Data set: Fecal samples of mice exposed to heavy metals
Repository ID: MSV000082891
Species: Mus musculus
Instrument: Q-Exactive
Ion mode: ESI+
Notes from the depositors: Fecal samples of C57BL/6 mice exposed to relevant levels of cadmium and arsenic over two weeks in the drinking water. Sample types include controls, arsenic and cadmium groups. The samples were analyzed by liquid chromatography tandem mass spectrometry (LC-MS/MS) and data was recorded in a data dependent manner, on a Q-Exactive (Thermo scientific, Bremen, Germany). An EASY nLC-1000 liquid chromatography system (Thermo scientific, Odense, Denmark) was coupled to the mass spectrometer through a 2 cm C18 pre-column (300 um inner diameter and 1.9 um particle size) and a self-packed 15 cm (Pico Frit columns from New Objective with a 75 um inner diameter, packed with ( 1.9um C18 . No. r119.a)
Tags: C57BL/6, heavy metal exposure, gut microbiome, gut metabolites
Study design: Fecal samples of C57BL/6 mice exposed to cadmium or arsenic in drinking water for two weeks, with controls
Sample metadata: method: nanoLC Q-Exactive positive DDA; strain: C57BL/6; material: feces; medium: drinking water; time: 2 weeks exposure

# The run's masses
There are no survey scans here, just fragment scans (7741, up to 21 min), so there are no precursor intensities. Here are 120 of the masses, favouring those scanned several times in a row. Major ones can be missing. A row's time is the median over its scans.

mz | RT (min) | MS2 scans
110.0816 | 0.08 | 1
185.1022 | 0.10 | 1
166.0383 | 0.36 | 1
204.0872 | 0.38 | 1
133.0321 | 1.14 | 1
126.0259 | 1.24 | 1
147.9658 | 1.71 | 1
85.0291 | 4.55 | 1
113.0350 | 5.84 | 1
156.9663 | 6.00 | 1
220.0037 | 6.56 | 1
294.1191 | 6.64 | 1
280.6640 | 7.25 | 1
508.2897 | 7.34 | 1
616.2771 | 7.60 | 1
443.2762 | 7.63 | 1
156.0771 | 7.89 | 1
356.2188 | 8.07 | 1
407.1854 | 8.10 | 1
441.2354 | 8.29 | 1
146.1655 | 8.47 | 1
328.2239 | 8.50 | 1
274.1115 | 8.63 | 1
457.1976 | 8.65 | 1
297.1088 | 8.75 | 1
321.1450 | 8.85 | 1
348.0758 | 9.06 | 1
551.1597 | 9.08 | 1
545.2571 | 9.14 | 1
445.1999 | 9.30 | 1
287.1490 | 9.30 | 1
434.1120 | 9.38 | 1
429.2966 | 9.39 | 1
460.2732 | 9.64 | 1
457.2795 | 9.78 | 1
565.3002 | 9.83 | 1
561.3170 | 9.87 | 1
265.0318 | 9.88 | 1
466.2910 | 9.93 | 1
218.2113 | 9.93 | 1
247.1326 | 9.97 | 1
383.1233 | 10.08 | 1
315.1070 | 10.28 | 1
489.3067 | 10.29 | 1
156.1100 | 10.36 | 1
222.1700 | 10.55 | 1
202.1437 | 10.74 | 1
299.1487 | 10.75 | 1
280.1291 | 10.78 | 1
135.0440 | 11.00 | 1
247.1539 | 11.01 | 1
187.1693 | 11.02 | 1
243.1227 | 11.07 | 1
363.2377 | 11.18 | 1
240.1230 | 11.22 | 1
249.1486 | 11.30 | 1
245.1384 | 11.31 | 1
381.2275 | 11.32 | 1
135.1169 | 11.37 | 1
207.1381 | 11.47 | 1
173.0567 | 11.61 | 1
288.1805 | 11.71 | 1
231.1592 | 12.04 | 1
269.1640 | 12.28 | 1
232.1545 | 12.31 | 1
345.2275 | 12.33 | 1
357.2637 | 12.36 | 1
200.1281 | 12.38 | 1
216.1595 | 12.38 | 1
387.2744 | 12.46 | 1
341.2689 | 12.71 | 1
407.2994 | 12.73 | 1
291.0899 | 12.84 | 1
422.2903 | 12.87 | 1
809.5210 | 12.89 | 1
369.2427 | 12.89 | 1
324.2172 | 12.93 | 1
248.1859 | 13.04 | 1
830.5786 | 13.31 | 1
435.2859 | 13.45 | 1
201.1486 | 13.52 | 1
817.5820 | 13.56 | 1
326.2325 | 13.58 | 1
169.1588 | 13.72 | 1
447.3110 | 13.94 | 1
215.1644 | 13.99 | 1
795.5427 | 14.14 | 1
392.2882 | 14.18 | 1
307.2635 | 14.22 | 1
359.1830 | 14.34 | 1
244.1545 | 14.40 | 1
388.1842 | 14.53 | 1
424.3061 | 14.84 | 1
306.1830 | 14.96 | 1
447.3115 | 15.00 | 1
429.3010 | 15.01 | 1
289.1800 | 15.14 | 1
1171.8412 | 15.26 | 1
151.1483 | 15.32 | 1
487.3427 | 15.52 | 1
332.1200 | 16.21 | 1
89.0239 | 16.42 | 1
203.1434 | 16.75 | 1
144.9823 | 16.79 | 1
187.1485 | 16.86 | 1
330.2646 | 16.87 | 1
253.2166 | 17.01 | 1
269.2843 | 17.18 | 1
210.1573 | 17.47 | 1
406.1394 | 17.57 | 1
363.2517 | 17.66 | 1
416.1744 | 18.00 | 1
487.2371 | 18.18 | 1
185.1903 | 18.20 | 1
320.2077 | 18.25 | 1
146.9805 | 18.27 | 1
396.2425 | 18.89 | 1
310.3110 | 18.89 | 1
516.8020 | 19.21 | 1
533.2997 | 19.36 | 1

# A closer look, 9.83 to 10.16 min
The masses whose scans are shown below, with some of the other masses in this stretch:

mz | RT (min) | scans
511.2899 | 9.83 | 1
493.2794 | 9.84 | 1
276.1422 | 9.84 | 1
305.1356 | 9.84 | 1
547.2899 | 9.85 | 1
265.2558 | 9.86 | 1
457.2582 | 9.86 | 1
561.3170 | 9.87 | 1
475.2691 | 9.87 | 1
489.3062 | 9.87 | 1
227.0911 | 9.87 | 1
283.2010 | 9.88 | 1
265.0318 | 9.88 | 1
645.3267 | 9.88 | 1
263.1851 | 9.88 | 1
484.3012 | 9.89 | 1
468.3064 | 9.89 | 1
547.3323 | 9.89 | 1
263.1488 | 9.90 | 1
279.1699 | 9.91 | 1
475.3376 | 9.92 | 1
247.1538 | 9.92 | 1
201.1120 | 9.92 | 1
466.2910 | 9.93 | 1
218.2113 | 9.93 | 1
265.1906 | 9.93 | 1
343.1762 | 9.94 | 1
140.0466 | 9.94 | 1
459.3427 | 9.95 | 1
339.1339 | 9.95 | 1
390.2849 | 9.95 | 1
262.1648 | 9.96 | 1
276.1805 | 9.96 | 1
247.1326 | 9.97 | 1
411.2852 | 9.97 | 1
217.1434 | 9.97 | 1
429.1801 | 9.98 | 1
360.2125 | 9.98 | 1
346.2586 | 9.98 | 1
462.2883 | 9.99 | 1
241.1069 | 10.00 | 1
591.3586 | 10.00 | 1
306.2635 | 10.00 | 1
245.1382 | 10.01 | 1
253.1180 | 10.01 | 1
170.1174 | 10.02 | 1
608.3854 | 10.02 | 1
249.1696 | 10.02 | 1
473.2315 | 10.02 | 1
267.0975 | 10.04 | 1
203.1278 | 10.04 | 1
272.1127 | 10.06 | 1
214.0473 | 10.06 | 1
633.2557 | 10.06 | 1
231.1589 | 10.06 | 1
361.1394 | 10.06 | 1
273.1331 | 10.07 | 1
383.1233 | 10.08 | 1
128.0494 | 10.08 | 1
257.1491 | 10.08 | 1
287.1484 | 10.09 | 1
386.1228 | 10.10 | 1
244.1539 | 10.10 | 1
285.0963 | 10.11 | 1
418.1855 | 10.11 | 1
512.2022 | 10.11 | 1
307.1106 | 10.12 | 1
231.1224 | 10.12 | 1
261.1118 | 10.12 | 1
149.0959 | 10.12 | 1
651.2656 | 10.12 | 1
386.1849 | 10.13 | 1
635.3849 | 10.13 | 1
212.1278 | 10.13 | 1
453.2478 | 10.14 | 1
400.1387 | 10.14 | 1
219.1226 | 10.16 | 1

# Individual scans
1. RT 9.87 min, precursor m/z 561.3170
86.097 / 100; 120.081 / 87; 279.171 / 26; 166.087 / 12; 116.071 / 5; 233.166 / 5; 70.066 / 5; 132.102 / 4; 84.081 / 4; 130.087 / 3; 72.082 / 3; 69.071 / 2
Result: Small ions: 120.081 C8H10N+, 116.071 C5H10NO2+, 86.097 C5H12N+. Often a marker: 120.081 (phenylalanine immonium), 86.097 (leucine or isoleucine immonium); isomers are possible. Candidate ion formulas, none certain: C30H45N2O8+, score 0.20.

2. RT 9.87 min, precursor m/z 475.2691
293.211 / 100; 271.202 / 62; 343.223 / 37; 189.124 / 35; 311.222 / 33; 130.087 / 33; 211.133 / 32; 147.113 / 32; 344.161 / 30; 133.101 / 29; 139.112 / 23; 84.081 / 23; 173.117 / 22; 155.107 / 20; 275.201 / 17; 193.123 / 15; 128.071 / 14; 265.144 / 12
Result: Small ions: 147.113 C6H15N2O2+, 133.101 C10H13+, 84.081 C5H10N+. Often a marker: 84.081 (lysine or pipecolate immonium); isomers are possible.

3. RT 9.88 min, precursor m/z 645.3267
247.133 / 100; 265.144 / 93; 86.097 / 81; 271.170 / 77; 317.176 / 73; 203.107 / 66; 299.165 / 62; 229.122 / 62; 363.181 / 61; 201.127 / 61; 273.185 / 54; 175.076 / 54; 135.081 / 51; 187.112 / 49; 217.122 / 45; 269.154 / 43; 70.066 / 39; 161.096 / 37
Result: Small ions: 86.097 C5H12N+, 70.066 C4H8N+. Often a marker: 86.097 (leucine or isoleucine immonium), 70.066 (proline immonium); isomers are possible.

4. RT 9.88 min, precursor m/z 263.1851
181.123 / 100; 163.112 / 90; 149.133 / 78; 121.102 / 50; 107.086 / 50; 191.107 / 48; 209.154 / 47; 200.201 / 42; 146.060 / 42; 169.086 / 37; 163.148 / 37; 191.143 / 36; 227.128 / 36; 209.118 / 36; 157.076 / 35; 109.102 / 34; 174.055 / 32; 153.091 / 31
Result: Mass differences fit 3 H2O to 209.154. Small ions: 121.102 C9H13+, 109.102 C8H13+, 107.086 C8H11+.

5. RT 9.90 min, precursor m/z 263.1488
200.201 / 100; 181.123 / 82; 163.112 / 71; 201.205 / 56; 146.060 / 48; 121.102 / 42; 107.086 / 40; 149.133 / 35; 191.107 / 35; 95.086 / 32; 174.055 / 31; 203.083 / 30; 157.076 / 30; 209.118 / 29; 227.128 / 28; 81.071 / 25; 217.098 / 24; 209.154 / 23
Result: Best ion formula, uncertain: C12H23O6+.
Peak formulas, by exact mass:
81.071: C6H9+
95.086: C7H11+
107.086: C8H11+
121.102: C9H13+
149.133: C11H17+
163.112: C11H15O+
181.123: C11H17O2+
191.107: C12H15O2+
209.118: C12H17O3+ (loss of 3 H2O)
227.128: C12H19O4+ (loss of 2 H2O)

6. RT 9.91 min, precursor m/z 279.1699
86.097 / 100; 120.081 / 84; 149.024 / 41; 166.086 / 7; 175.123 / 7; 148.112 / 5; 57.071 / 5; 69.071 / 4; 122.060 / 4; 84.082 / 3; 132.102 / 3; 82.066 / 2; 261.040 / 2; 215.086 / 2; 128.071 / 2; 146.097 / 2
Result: Ion formula C15H23N2O3+; adduct and structure open. Class: Carboxylic acids and derivatives.
Peak formulas, by exact mass:
57.071: C4H9+
69.071: C5H9+
86.097: C5H12N+
120.081: C8H10N+
148.112: C10H14N+
149.024: C8H5O3+
166.086: C9H12NO2+
175.123: C11H15N2+

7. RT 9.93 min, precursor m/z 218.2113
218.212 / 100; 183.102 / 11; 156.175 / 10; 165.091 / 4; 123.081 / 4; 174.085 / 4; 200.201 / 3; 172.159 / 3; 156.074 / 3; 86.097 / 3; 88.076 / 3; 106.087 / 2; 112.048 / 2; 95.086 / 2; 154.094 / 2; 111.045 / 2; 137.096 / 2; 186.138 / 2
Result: Best ion formula, uncertain: C12H28NO2+.

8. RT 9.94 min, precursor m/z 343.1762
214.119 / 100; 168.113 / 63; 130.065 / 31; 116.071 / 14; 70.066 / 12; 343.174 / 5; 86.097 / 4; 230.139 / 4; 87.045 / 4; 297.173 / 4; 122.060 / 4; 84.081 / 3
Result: Ion C18H23N4O3+, likely [M+H]+ of C18H22N4O3; structure open.
Peak formulas, by exact mass:
70.066: C4H8N+
86.097: C5H12N+
116.071: C5H10NO2+
130.065: C9H8N+
168.113: C8H14N3O+
214.119: C9H16N3O3+

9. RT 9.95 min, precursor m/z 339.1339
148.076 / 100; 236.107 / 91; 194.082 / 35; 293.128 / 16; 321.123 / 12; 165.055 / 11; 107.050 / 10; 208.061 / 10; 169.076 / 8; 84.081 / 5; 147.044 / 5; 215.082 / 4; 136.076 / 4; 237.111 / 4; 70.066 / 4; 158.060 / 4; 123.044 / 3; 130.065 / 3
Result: Ion C19H19N2O4+, likely [M+H]+ of C19H18N2O4; structure open. Class: Carboxylic acids and derivatives.
Peak formulas, by exact mass:
84.081: C5H10N+
107.050: C7H7O+
136.076: C8H10NO+
147.044: C9H7O2+
148.076: C9H10NO+
165.055: C9H9O3+
169.076: C11H9N2+
194.082: C10H12NO3+
208.061: C10H10NO4+
215.082: C12H11N2O2+
236.107: C16H14NO+
293.128: C18H17N2O2+ (loss of CH2O2)
321.123: C19H17N2O3+ (loss of H2O)
Ranked candidates for C19H18N2O4 [M+H]+:
O=C(CNC(Cc1ccc(O)cc1)C(=O)O)c1c[nH]c2ccccc12 (in silico) 0.11
other 0.89

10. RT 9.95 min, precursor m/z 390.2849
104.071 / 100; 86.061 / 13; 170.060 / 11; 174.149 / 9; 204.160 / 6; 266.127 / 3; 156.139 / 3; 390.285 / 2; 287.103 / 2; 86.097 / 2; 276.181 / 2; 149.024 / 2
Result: Best ion formula, uncertain: C20H40NO6+. This spectrum alone may not be enough to confirm it.
Peak formulas, by exact mass:
174.149: C9H20NO2+
204.160: C10H22NO3+
390.285: C20H40NO6+ precursor

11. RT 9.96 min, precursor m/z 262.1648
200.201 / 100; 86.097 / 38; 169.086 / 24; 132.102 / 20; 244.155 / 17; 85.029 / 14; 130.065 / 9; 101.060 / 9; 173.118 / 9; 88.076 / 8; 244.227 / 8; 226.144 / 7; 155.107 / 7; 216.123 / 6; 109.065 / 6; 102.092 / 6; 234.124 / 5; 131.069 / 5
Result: Best ion formula, uncertain: C12H24NO5+.
Peak formulas, by exact mass:
85.029: C4H5O2+
86.097: C5H12N+
88.076: C4H10NO+
101.060: C5H9O2+
102.092: C5H12NO+
109.065: C7H9O+
130.065: C9H8N+
132.102: C6H14NO2+
155.107: C9H15O2+
169.086: C9H13O3+
173.118: C9H17O3+ (loss of C3H7NO2)
216.123: C10H18NO4+ (loss of C2H6O)
226.144: C12H20NO3+ (loss of 2 H2O)
244.155: C12H22NO4+ (loss of H2O)

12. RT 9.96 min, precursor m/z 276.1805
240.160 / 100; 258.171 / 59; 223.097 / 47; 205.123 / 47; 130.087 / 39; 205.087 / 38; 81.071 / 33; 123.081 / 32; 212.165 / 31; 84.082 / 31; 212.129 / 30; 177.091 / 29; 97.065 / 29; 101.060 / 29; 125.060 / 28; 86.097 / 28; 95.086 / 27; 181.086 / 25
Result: Ion C13H26NO5+, likely [M+H]+ of C13H25NO5; structure open.
Peak formulas, by exact mass:
81.071: C6H9+
84.082: C5H10N+
86.097: C5H12N+
95.086: C7H11+
97.065: C6H9O+
101.060: C5H9O2+
123.081: C8H11O+
125.060: C7H9O2+
130.087: C6H12NO2+
177.091: C11H13O2+
181.086: C10H13O3+
205.123: C13H17O2+
212.129: C11H18NO3+
212.165: C12H22NO2+ (loss of CH2O2 + H2O)
240.160: C13H22NO3+ (loss of 2 H2O)
258.171: C13H24NO4+ (loss of H2O)

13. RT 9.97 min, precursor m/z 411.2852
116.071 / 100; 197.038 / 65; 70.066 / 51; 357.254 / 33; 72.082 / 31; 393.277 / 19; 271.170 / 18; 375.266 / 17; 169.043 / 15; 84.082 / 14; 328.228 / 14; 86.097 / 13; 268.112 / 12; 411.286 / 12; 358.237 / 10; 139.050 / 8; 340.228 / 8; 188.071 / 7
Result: Best ion formula, uncertain: C22H39N2O5+.
Peak formulas, by exact mass:
70.066: C4H8N+
72.082: C4H10N+
84.082: C5H10N+
86.097: C5H12N+
116.071: C5H10NO2+
139.050: C6H7N2O2+
188.071: C11H10NO2+
328.228: C21H30NO2+
340.228: C22H30NO2+
357.254: C22H33N2O2+ (loss of 3 H2O)
375.266: C22H35N2O3+ (loss of 2 H2O)
393.277: C22H37N2O4+ (loss of H2O)
411.286: C22H39N2O5+ precursor

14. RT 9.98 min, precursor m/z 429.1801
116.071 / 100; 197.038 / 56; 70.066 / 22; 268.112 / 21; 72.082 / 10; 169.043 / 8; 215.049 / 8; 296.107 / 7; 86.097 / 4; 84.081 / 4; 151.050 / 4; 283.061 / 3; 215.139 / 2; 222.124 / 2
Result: Best ion formula, uncertain: C18H29N4O6S+.
Peak formulas, by exact mass:
70.066: C4H8N+
72.082: C4H10N+
84.081: C5H10N+
86.097: C5H12N+
116.071: C5H10NO2+
151.050: C7H7N2O2+
169.043: C7H9N2OS+
268.112: C12H18N3O2S+
296.107: C13H18N3O3S+

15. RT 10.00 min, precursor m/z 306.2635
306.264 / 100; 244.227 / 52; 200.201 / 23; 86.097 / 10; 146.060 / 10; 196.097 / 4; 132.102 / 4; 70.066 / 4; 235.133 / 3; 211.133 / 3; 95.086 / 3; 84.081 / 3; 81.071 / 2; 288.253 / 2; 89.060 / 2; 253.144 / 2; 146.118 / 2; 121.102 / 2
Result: Best ion formula, uncertain: C16H36NO4+. This scan alone may not settle the call.
Peak formulas, by exact mass:
70.066: C4H8N+
81.071: C6H9+
84.081: C5H10N+
86.097: C5H12N+
95.086: C7H11+
132.102: C6H14NO2+
200.201: C12H26NO+
244.227: C14H30NO2+ (loss of C2H6O2)
288.253: C16H34NO3+ (loss of H2O)
306.264: C16H36NO4+ precursor
Ranked candidates for C16H35NO4 [M+H]+:
2-[2-[2-(2-hydroxyethoxy)ethyl-octylamino]ethoxy]ethanol, CCCCCCCCN(CCOCCO)CCOCCO 0.17
OCCCCCCCCCCN(CCO)CCOCCO (in silico) 0.06
other 0.77

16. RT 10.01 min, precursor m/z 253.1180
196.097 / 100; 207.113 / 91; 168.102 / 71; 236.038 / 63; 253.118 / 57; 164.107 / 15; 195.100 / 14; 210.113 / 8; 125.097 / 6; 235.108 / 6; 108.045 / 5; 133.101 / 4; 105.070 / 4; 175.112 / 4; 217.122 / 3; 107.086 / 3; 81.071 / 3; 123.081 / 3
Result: Ion C12H17N2O4+, likely [M+H]+ of C12H16N2O4; structure open. Class: Carboxylic acids and derivatives. This scan alone may not settle the call.
Peak formulas, by exact mass:
108.045: C6H6NO+
125.097: C8H13O+
133.101: C10H13+
164.107: C10H14NO+ (loss of C2H3NO3)
168.102: C9H14NO2+ (loss of C3H3NO2)
196.097: C10H14NO3+ (loss of C2H3NO)
207.113: C11H15N2O2+ (loss of CH2O2)
210.113: C11H16NO3+ (loss of HNCO)
235.108: C12H15N2O3+ (loss of H2O)
253.118: C12H17N2O4+ precursor

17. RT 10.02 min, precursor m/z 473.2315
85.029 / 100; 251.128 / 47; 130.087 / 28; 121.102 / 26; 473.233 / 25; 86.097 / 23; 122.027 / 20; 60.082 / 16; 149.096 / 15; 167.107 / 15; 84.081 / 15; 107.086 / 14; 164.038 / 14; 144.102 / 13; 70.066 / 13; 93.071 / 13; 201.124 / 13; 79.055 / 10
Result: Best ion formula, uncertain: C22H37N2O7S+.
Peak formulas, by exact mass:
60.082: C3H10N+
70.066: C4H8N+
79.055: C6H7+
84.081: C5H10N+
85.029: C4H5O2+
86.097: C5H12N+
93.071: C7H9+
107.086: C8H11+
121.102: C9H13+
122.027: C3H8NO2S+
130.087: C6H12NO2+
144.102: C7H14NO2+
149.096: C10H13O+
164.038: C5H10NO3S+
167.107: C10H15O2+
201.124: C9H17N2O3+
251.128: C14H19O4+
473.233: C22H37N2O7S+ precursor
Ranked candidates for C22H36N2O7S [M+H]+:
CCC=CCC=CC(CC(=O)OC(CC(=O)[O-])C[N+](C)(C)C)SCC(NC(C)=O)C(=O)O (in silico) 0.13
other 0.87

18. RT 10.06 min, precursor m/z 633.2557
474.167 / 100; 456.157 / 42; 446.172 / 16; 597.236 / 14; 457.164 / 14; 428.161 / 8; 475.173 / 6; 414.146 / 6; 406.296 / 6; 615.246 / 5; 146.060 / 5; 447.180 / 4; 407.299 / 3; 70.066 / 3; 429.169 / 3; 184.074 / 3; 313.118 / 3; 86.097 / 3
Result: Ion C33H37N4O9+, likely [M+H]+ of C33H36N4O9; structure open.
Peak formulas, by exact mass:
146.060: C9H8NO+
414.146: C24H20N3O4+
428.161: C25H22N3O4+
446.172: C25H24N3O5+
456.157: C26H22N3O5+
474.167: C26H24N3O6+
597.236: C33H33N4O7+ (loss of 2 H2O)
615.246: C33H35N4O8+ (loss of H2O)

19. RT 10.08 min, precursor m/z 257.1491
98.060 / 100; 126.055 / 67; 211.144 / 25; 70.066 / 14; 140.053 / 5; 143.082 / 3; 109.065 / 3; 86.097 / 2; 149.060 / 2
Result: Ion C12H21N2O4+, likely [M+H]+ of C12H20N2O4; structure open. Class: Carboxylic acids and derivatives.
Peak formulas, by exact mass:
70.066: C4H8N+
98.060: C5H8NO+
126.055: C6H8NO2+
211.144: C11H19N2O2+ (loss of CH2O2)
Ranked candidates for C12H20N2O4 [M+H]+:
CCC(C)C(NC(=O)CN1CCCC1=O)C(=O)O 0.16
CCC(C)C(NC(=O)C1CCCN1C=O)C(=O)O (in silico) 0.12
other 0.72

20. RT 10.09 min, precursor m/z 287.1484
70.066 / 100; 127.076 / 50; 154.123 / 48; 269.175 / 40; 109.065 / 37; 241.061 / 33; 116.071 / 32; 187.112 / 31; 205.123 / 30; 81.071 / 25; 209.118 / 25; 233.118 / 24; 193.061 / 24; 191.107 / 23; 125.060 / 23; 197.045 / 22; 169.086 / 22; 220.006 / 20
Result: Mass differences fit 3 H2O to 233.118. Small ions: 116.071 C5H10NO2+, 81.071 C6H9+, 70.066 C4H8N+. Often a marker: 70.066 (proline immonium); isomers are possible.

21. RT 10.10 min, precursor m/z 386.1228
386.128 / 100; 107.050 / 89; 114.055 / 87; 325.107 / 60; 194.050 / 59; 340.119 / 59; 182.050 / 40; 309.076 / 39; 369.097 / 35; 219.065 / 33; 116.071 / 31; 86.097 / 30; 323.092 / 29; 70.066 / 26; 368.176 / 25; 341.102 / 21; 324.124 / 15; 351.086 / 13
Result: Best ion formula, uncertain: C20H20NO7+.
Peak formulas, by exact mass:
70.066: C4H8N+
86.097: C5H12N+
107.050: C7H7O+
114.055: C5H8NO2+
116.071: C5H10NO2+
219.065: C12H11O4+
309.076: C18H13O5+ (loss of C2H7NO2)
323.092: C19H15O5+ (loss of CH5NO2)
324.124: C19H18NO4+ (loss of CH2O3)
325.107: C19H17O5+ (loss of CH3NO2)
340.119: C19H18NO5+ (loss of CH2O2)
341.102: C19H17O6+ (loss of CH3NO)
351.086: C20H15O6+ (loss of H2O + NH3)
369.097: C20H17O7+ (loss of NH3)
386.128: C20H20NO7+ precursor

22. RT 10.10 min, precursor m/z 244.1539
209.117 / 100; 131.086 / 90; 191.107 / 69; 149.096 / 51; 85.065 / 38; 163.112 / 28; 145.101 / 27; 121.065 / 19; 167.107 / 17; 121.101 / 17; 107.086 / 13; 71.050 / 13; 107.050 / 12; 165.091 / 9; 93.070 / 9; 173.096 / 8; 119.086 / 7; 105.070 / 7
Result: Likely 12-hydroxyjasmonic acid, O=C(O)CC1CCC(=O)C1CC=CCCO or a close isomer (C12H18O4, [M+NH4]+). Class: Fatty Acyls.
Peak formulas, by exact mass:
71.050: C4H7O+
85.065: C5H9O+
93.070: C7H9+
105.070: C8H9+
107.050: C7H7O+
107.086: C8H11+
119.086: C9H11+
121.065: C8H9O+
121.101: C9H13+
131.086: C10H11+
145.101: C11H13+
149.096: C10H13O+
163.112: C11H15O+
165.091: C10H13O2+
167.107: C10H15O2+ (loss of C2H7NO2)
173.096: C12H13O+
191.107: C12H15O2+ (loss of 2 H2O + NH3)
209.117: C12H17O3+ (loss of H2O + NH3)
Ranked candidates for C12H18O4 [M+NH4]+:
12-hydroxyjasmonic acid, O=C(O)CC1CCC(=O)C1CC=CCCO 0.43
4'-hydroxyjasmonic acid, CC(O)C=CCC1C(=O)CCC1CC(=O)O 0.04
other 0.53

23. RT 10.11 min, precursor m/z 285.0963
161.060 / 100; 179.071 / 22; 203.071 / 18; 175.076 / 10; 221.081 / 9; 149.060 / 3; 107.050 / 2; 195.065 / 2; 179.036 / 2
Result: Ion formula C13H17O7+; adduct and structure open.
Peak formulas, by exact mass:
161.060: C10H9O2+
175.076: C11H11O2+
179.071: C10H11O3+
203.071: C12H11O3+
221.081: C12H13O4+ (loss of CH2O2 + H2O)

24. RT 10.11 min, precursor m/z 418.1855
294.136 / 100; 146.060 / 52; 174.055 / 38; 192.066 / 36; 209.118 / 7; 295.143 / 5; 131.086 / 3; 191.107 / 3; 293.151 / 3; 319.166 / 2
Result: Candidate ion formulas, none certain: C22H28NO7+, score 0.68. If C22H28NO7+: assigned ions: 294.136 C15H20NO5+, 209.118 C12H17O3+, 192.066 C10H10NO3+, 174.055 C10H8NO2+.

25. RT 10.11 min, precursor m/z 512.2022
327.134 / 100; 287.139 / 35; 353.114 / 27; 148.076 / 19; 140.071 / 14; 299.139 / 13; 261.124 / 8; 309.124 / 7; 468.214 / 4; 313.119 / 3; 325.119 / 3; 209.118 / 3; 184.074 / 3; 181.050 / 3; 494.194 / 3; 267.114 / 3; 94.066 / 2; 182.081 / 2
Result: Best ion formula, uncertain: C26H30N3O8+.
Peak formulas, by exact mass:
140.071: C7H10NO2+
148.076: C9H10NO+
261.124: C14H17N2O3+
287.139: C16H19N2O3+
299.139: C17H19N2O3+
309.124: C18H17N2O3+
327.134: C18H19N2O4+
353.114: C19H17N2O5+

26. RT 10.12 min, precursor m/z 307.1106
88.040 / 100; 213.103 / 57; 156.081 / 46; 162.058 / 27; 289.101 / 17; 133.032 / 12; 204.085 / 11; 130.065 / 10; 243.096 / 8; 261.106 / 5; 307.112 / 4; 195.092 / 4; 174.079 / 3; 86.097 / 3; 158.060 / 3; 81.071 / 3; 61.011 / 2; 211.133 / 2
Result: Best ion formula, uncertain: C15H19N2O3S+.
Peak formulas, by exact mass:
88.040: C3H6NO2+
130.065: C9H8N+
133.032: C5H9O2S+
156.081: C11H10N+
162.058: C6H12NO2S+
204.085: C12H14NS+
213.103: C13H13N2O+ (loss of C2H6O2S)
243.096: C14H15N2S+ (loss of CH2O2 + H2O)
261.106: C14H17N2OS+ (loss of CH2O2)
289.101: C15H17N2O2S+ (loss of H2O)
307.112: C15H19N2O3S+ precursor

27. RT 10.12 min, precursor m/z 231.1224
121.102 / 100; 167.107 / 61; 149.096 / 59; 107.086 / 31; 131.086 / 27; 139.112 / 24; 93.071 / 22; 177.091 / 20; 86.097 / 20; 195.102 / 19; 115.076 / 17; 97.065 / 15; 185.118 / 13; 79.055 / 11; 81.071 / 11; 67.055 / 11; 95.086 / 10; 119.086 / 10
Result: C11H19O5+ fits the precursor's mass; [M+H]+ of C11H18O5. Structure not assigned.
Peak formulas, by exact mass:
67.055: C5H7+
79.055: C6H7+
81.071: C6H9+
93.071: C7H9+
95.086: C7H11+
97.065: C6H9O+
107.086: C8H11+
115.076: C6H11O2+
119.086: C9H11+
121.102: C9H13+
131.086: C10H11+
139.112: C9H15O+ (loss of C2H4O4)
149.096: C10H13O+
167.107: C10H15O2+ (loss of CH2O2 + H2O)
177.091: C11H13O2+ (loss of 3 H2O)
185.118: C10H17O3+ (loss of CH2O2)
195.102: C11H15O3+ (loss of 2 H2O)

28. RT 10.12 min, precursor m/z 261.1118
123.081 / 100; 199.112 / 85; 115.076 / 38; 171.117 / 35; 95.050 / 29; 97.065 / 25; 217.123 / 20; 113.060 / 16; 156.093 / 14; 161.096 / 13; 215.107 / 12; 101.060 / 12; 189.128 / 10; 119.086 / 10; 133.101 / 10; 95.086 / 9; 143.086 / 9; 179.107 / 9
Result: Formula only (level 4): ion C15H17O4+; adduct uncertain.
Peak formulas, by exact mass:
95.050: C6H7O+
95.086: C7H11+
97.065: C6H9O+
101.060: C5H9O2+
113.060: C6H9O2+
115.076: C6H11O2+
119.086: C9H11+
123.081: C8H11O+
133.101: C10H13+
143.086: C11H11+
156.093: C12H12+•
161.096: C11H13O+
171.117: C13H15+ (loss of C2H2O4)
179.107: C11H15O2+ (loss of C4H2O2)
189.128: C13H17O+ (loss of C2O3)
199.112: C14H15O+ (loss of CH2O3)
215.107: C14H15O2+ (loss of CH2O2)
217.123: C14H17O2+ (loss of CO2)

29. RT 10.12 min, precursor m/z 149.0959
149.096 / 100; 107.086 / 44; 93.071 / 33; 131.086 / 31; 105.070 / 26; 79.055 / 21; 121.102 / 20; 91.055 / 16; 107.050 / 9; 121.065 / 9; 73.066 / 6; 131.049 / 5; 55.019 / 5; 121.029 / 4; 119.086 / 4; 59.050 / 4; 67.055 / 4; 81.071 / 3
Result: Ion formula C10H13O+; adduct and structure open.
Peak formulas, by exact mass:
55.019: C3H3O+ (loss of C7H10)
59.050: C3H7O+ (loss of C7H6)
67.055: C5H7+ (loss of C5H6O)
73.066: C4H9O+ (loss of C6H4)
79.055: C6H7+ (loss of C4H6O)
81.071: C6H9+ (loss of C4H4O)
91.055: C7H7+ (loss of C3H6O)
93.071: C7H9+ (loss of C3H4O)
105.070: C8H9+ (loss of C2H4O)
107.050: C7H7O+ (loss of C3H6)
107.086: C8H11+ (loss of C2H2O)
119.086: C9H11+ (loss of CH2O)
121.065: C8H9O+ (loss of C2H4)
121.102: C9H13+ (loss of CO)
131.086: C10H11+ (loss of H2O)
149.096: C10H13O+ precursor

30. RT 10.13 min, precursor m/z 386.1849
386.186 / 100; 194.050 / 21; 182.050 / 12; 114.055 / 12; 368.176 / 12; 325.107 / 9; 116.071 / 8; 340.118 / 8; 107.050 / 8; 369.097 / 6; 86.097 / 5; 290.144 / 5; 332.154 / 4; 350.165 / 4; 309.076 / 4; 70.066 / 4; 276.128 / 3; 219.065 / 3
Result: Mass differences fit H2O to 368.176, 2 H2O to 350.165, 3 H2O to 332.154. Small ions: 116.071 C5H10NO2+, 114.055 C5H8NO2+, 86.097 C5H12N+, 70.066 C4H8N+. Often a marker: 86.097 (leucine or isoleucine immonium), 70.066 (proline immonium); isomers are possible. Candidate ion formulas, none certain: C15H32NO8S+, score 0.24.

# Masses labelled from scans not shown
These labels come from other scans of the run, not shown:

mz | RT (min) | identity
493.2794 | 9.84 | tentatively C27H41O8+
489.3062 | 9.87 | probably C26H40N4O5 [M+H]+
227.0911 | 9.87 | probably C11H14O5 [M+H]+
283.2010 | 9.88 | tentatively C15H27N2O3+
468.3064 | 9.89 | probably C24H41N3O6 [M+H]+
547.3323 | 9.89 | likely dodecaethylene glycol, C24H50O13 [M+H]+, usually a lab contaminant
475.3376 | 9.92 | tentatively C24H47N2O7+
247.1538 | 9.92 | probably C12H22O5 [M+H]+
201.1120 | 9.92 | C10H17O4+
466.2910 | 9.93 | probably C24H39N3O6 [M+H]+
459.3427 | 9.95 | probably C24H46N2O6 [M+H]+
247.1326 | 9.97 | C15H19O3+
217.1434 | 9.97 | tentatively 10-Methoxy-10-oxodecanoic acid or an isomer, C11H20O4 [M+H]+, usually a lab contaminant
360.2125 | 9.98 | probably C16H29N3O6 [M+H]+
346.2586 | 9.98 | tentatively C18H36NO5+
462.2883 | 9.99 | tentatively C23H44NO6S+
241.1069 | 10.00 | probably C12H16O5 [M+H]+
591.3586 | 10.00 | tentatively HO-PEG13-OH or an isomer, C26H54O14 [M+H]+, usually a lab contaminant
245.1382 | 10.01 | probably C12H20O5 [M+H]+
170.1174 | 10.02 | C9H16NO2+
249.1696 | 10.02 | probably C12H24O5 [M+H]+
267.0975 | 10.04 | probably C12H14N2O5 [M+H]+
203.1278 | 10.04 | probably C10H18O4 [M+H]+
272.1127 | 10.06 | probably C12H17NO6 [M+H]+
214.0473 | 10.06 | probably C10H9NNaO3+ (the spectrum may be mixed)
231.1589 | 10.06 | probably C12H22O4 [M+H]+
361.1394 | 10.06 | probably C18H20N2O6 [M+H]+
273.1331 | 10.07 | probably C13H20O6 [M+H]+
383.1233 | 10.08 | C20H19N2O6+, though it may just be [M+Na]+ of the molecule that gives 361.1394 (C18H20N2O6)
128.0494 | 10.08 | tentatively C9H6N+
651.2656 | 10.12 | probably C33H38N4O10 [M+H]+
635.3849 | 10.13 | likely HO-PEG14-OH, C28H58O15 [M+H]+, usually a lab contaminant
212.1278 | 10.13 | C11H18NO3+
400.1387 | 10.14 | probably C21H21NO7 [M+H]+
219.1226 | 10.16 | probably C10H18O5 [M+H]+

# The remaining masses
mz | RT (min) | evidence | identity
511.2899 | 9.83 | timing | probably [M+Na]+ of the molecule that gives 489.3062 (C26H40N4O5)
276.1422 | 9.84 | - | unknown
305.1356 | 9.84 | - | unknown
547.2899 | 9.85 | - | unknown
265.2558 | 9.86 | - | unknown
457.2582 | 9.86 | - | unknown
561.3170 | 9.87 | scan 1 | unknown
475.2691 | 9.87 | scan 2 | unknown
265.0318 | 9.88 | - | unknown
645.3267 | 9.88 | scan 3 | unknown
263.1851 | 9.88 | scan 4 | unknown
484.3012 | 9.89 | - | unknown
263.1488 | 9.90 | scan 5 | tentatively C12H23O6+
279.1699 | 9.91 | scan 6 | C15H23N2O3+
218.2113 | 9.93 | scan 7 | tentatively C12H28NO2+
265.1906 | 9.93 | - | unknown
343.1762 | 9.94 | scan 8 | probably C18H22N4O3 [M+H]+
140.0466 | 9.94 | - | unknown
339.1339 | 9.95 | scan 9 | probably C19H18N2O4 [M+H]+
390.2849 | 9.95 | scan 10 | tentatively C20H40NO6+
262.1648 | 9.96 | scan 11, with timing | probably [M+NH4]+ of the molecule that gives 245.1382 (C12H20O5)
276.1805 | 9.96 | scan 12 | probably C13H25NO5 [M+H]+
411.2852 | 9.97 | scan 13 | tentatively C22H39N2O5+
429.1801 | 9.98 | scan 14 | tentatively C18H29N4O6S+
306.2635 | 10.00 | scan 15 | tentatively C16H36NO4+
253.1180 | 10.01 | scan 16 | probably C12H16N2O4 [M+H]+
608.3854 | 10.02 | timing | probably [M+NH4]+ of the molecule that gives 591.3586 (tentatively HO-PEG13-OH or an isomer), usually a lab contaminant
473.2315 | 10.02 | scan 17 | tentatively C22H37N2O7S+
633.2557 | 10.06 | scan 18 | probably C33H36N4O9 [M+H]+
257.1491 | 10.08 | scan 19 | probably C12H20N2O4 [M+H]+
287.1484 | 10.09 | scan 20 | unknown
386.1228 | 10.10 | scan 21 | tentatively C20H20NO7+
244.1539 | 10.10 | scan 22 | likely 12-hydroxyjasmonic acid or an isomer, C12H18O4 [M+NH4]+
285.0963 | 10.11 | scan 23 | C13H17O7+
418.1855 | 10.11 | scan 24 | unknown
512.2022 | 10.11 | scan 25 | tentatively C26H30N3O8+
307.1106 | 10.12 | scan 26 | tentatively C15H19N2O3S+
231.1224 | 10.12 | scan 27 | probably C11H18O5 [M+H]+
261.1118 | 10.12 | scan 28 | C15H17O4+
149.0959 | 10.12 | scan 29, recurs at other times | C10H13O+ (perhaps background, or a peak's tail)
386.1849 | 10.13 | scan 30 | unknown
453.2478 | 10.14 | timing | probably [2M+H]+ of the molecule that gives 244.1539 (likely 12-hydroxyjasmonic acid or an isomer)

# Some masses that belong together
- At 9.87 min, 2 masses probably come from one molecule, C26H40N4O5: 489.3062 [M+H]+ and 511.2899 [M+Na]+.
- At 10.00 min, 2 masses probably come from one molecule, tentatively HO-PEG13-OH or an isomer (C26H54O14), usually a lab contaminant: 591.3586 [M+H]+ and 608.3854 [M+NH4]+.
- At 10.01 min, 2 masses probably come from one molecule, C12H20O5: 245.1382 [M+H]+ and 262.1648 [M+NH4]+.
- At 10.10 min, 2 masses probably come from one molecule, likely 12-hydroxyjasmonic acid or an isomer (C12H18O4): 244.1539 [M+NH4]+ and 453.2478 [2M+H]+.